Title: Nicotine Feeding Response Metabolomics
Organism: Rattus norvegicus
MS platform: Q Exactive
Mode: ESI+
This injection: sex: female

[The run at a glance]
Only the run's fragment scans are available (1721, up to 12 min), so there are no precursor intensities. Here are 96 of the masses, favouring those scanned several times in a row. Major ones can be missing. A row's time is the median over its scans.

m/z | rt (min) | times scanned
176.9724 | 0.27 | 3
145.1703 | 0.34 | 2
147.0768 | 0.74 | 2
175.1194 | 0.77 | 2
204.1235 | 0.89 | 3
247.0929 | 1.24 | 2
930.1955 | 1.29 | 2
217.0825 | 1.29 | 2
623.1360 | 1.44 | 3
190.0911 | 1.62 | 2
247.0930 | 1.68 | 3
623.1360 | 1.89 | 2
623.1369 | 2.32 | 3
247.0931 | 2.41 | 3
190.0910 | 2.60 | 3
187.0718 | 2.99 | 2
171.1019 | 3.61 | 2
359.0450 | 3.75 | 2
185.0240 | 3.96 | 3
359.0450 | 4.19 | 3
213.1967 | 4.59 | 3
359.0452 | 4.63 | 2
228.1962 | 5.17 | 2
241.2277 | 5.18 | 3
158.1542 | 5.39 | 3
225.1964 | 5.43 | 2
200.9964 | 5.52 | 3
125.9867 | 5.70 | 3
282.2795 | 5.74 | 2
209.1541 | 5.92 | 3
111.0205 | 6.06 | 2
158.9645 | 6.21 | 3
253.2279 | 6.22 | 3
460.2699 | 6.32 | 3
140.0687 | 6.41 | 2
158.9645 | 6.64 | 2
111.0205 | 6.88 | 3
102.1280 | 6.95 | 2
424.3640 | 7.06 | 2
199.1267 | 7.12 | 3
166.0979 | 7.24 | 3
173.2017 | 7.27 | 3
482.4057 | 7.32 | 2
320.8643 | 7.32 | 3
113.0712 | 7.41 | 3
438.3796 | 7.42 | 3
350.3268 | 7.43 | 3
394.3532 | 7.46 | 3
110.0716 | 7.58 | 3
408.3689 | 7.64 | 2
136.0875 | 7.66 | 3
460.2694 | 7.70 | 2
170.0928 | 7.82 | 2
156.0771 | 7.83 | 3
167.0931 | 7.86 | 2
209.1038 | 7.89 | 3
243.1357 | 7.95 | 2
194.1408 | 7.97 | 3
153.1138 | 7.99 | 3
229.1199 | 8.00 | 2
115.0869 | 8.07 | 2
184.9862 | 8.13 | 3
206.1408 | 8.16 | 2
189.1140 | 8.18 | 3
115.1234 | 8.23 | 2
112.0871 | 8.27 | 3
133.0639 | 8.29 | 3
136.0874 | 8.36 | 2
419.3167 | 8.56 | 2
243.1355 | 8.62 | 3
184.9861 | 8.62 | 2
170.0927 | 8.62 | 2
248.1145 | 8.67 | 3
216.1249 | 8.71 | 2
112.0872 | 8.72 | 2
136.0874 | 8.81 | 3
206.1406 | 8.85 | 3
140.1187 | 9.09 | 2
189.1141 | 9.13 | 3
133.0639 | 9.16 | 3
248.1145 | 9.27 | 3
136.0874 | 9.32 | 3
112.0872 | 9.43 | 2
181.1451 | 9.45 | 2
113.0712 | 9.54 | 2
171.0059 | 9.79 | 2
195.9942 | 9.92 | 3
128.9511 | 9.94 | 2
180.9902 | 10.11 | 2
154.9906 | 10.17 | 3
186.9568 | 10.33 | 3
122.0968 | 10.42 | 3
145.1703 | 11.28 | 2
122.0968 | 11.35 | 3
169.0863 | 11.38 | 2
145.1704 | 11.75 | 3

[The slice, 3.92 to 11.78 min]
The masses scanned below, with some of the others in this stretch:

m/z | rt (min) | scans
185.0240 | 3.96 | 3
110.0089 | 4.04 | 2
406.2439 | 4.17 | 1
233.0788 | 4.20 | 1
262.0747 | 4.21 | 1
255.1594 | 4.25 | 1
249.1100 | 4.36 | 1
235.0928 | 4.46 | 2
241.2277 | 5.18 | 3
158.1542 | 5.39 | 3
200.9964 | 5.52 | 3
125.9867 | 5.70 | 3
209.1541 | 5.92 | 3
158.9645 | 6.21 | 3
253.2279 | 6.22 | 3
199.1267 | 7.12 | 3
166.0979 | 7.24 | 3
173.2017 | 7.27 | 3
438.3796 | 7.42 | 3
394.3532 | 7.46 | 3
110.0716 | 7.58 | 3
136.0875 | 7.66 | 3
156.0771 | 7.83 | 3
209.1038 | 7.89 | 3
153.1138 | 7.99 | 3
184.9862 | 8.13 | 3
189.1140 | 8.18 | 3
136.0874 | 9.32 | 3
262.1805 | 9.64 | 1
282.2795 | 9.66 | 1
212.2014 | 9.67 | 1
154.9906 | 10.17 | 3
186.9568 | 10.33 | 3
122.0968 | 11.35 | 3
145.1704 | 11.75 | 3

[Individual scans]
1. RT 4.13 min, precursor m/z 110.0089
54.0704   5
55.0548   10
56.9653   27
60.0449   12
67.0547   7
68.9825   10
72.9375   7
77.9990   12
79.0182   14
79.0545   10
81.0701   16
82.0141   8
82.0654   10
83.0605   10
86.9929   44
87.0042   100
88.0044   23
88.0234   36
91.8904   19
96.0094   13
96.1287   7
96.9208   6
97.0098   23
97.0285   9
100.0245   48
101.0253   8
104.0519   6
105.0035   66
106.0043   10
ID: Likely magnesium adduct ion: MgC3H4NO2+. (p = 0.88)

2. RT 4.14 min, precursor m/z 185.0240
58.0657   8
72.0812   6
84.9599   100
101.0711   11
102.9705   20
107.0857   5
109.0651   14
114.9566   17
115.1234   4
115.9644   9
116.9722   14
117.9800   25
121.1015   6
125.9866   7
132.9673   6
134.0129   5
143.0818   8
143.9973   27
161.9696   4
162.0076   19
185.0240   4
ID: Reads as inorganic or metal-containing ion. (p = 0.80)

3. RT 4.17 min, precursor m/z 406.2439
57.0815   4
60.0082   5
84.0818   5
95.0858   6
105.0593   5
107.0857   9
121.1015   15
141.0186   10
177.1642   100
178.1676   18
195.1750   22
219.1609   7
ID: C19H36NO8+; most likely C19H32O8 as [M+NH4]+. No structure assigned. (p = 0.88).
Peak assignments:
95.0858 C7H11+
107.0857 C8H11+
121.1015 C9H13+
141.0186 C6H5O4+
177.1642 C13H21+
195.1750 C13H23O+

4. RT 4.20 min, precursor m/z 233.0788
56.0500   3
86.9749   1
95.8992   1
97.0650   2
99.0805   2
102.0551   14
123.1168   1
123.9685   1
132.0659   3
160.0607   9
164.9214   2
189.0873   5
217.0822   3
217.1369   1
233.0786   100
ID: Ion formula C11H14NaO4+; adduct and structure open. This ion alone may not settle the call.

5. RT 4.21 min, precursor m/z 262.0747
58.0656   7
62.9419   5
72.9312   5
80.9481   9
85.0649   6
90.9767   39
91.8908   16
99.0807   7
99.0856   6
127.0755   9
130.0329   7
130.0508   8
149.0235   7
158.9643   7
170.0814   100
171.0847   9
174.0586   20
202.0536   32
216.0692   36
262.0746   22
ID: Losses from the precursor: CH2O2 to 216.0692, C2H4O2 to 202.0536. Low-mass fragments fit 170.0814 C8H12NO3+, 130.0508 C5H8NO3+, 127.0755 C7H11O2+, 99.0807 C6H11O+, 85.0649 C5H9O+, 58.0656 C3H8N+.

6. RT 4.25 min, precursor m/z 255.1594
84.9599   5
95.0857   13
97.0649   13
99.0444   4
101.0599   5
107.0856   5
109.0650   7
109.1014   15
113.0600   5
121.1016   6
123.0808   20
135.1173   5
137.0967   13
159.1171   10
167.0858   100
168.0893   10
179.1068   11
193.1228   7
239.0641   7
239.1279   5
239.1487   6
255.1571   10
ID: C14H23O4+; most likely C14H22O4 as [M+H]+. No structure assigned. (p = 0.84).
Peak assignments:
95.0857 C7H11+ (loss of C7H12O4)
97.0649 C6H9O+ (loss of C8H14O3)
99.0444 C5H7O2+ (loss of C9H16O2)
101.0599 C5H9O2+ (loss of C9H14O2)
107.0856 C8H11+ (loss of C6H12O4)
109.0650 C7H9O+ (loss of C7H14O3)
109.1014 C8H13+ (loss of C6H10O4)
113.0600 C6H9O2+ (loss of C8H14O2)
121.1016 C9H13+ (loss of C5H10O4)
123.0808 C8H11O+ (loss of C6H12O3)
135.1173 C10H15+ (loss of C4H8O4)
137.0967 C9H13O+ (loss of C5H10O3)
159.1171 C12H15+
167.0858 C13H11+
179.1068 C11H15O2+ (loss of C3H8O2)
193.1228 C12H17O2+ (loss of C2H6O2)
239.1279 C13H19O4+ (loss of CH4)
255.1571 C14H23O4+ precursor

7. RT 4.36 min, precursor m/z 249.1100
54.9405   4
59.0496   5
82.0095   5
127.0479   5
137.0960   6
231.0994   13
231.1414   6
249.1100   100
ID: Best ion formula, uncertain: C12H18NaO4+. (p = 0.79).
Peak assignments:
59.0496 C3H7O+ (loss of C9H11NaO3)
137.0960 C9H13O+ (loss of C3H5NaO3)
231.0994 C12H16NaO3+ (loss of H2O)
249.1100 C12H18NaO4+ precursor

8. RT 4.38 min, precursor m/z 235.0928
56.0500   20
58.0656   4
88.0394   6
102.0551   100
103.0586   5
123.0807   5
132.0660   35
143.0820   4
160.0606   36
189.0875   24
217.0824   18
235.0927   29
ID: Likely Ethylenediaminetriacetic acid, O=C(O)CNCCN(CC(=O)O)CC(=O)O (C8H14N2O6, [M+H]+). (p = 0.71). Likely class: Carboxylic acids and derivatives.
Ranked candidates for C8H14N2O6 [M+H]+:
Ethylenediaminetriacetic acid, O=C(O)CNCCN(CC(=O)O)CC(=O)O 0.71
not listed 0.29
Peak assignments:
56.0500 C3H6N+ (loss of C5H9NO6)
58.0656 C3H8N+ (loss of C5H7NO6)
88.0394 C3H6NO2+ (loss of C5H9NO4)
102.0551 C4H8NO2+ (*CCNCC(=O)O)
132.0660 C5H10NO3+ (loss of C3H5NO3)
143.0820 C6H11N2O2+ (loss of C2H4O4)
160.0606 C6H10NO4+ (*CCN(CC(=O)O)CC(=O)O)
189.0875 C7H13N2O4+ (loss of CH2O2)
217.0824 C8H13N2O5+ (loss of H2O)
235.0927 C8H15N2O6+ precursor

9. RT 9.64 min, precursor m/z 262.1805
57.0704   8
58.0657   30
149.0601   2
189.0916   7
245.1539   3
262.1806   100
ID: Ion formula C16H24NO2+; adduct and structure open. (p = 1.00).
Peak assignments:
57.0704 C4H9+
58.0657 C3H8N+
149.0601 C9H9O2+ (loss of C7H15N)
189.0916 C12H13O2+ (loss of C4H11N)
245.1539 C16H21O2+ (loss of NH3)
262.1806 C16H24NO2+ precursor

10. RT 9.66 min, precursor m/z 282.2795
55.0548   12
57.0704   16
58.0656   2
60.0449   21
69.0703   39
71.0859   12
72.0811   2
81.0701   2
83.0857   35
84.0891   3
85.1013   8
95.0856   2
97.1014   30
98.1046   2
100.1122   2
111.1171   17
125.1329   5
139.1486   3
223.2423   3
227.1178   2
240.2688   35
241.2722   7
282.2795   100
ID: Ion formula C18H36NO+; adduct and structure open. (p = 1.00).
Ranked candidates:
N-[(E)-hexadec-2-enyl]acetamide, CCCCCCCCCCCCCC=CCNC(C)=O as [M+H]+ 0.27
N-[(2S,3R)-3-hydroxyhexadecan-2-yl]acetamide, CCCCCCCCCCCCCC(O)C(C)NC(C)=O as [M+H-H2O]+ 0.08
not listed 0.65
Peak assignments:
55.0548 C4H7+
57.0704 C4H9+
58.0656 C3H8N+
60.0449 C2H6NO+
69.0703 C5H9+
71.0859 C5H11+
72.0811 C4H10N+
81.0701 C6H9+
83.0857 C6H11+ (loss of C12H25NO)
85.1013 C6H13+ (loss of C12H23NO)
95.0856 C7H11+ (loss of C11H25NO)
97.1014 C7H13+ (loss of C11H23NO)
100.1122 C6H14N+ (loss of C12H22O)
111.1171 C8H15+ (loss of C10H21NO)
125.1329 C9H17+ (loss of C9H19NO)
139.1486 C10H19+ (loss of C8H17NO)
223.2423 C16H31+ (loss of C2H5NO)
240.2688 C16H34N+ (loss of C2H2O)
282.2795 C18H36NO+ precursor

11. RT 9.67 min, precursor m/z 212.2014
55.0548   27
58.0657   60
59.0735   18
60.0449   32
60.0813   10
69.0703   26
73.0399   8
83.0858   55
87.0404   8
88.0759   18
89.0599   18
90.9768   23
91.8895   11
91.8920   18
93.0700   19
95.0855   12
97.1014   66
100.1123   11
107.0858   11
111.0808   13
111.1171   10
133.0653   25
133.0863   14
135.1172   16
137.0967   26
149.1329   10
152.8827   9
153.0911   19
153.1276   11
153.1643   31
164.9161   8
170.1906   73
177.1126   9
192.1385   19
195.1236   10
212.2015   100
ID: Ion formula C13H26NO+; adduct and structure open. (p = 0.91).
Peak assignments:
55.0548 C4H7+ (loss of C9H19NO)
58.0657 C3H8N+ (loss of C10H18O)
60.0449 C2H6NO+ (loss of C11H20)
60.0813 C3H10N+ (loss of C10H16O)
69.0703 C5H9+ (loss of C8H17NO)
83.0858 C6H11+ (loss of C7H15NO)
88.0759 C4H10NO+ (loss of C9H16)
93.0700 C7H9+
95.0855 C7H11+ (loss of C6H15NO)
97.1014 C7H13+ (loss of C6H13NO)
100.1123 C6H14N+ (loss of C7H12O)
107.0858 C8H11+
111.0808 C7H11O+ (loss of C6H15N)
111.1171 C8H15+ (loss of C5H11NO)
135.1172 C10H15+
149.1329 C11H17+
153.1276 C10H17O+ (loss of C3H9N)
153.1643 C11H21+ (loss of C2H5NO)
170.1906 C11H24N+ (loss of C2H2O)
212.2015 C13H26NO+ precursor

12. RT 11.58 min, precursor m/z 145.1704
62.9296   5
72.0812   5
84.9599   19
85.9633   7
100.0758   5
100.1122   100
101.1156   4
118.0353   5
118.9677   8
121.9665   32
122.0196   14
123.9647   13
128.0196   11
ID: C8H21N2+; most likely C8H20N2 as [M+H]+. No structure assigned. (p = 0.91). Likely class: Organonitrogen compounds.
Peak assignments:
72.0812 C4H10N+ (loss of C4H11N)
100.1122 C6H14N+ (loss of C2H7N)

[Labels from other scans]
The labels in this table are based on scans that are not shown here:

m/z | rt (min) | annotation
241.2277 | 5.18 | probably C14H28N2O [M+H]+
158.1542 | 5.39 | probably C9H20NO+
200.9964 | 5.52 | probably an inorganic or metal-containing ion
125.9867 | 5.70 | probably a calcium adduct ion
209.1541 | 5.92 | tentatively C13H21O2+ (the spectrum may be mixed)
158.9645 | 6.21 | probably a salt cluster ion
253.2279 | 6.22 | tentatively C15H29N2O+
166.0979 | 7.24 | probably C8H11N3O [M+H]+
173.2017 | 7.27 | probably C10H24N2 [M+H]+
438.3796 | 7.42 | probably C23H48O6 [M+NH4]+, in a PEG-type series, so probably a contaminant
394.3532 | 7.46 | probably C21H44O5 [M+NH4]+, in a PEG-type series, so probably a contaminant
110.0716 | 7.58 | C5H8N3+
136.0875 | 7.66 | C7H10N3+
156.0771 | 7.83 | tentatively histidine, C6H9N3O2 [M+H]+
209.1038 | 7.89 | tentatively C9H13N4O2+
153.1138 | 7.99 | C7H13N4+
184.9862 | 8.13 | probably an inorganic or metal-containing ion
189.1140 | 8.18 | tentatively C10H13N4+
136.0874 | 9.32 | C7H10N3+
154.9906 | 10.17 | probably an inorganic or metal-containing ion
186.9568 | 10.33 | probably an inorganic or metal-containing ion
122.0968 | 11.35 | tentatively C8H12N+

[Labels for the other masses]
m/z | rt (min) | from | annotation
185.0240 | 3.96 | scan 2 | probably an inorganic or metal-containing ion
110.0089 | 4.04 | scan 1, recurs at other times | probably a magnesium adduct ion (perhaps background, or a peak's tail)
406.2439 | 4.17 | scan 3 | probably C19H32O8 [M+NH4]+
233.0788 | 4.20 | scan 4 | probably C11H14NaO4+
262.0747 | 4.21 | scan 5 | not assigned
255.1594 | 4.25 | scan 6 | probably C14H22O4 [M+H]+
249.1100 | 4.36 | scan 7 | tentatively C12H18NaO4+
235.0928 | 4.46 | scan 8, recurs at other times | likely Ethylenediaminetriacetic acid, C8H14N2O6 [M+H]+ (perhaps background, or a peak's tail)
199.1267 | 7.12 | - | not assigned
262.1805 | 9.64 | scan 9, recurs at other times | C16H24NO2+ (perhaps background, or a peak's tail)
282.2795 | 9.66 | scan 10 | C18H36NO+
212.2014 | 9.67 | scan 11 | C13H26NO+
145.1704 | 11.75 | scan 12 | probably C8H20N2 [M+H]+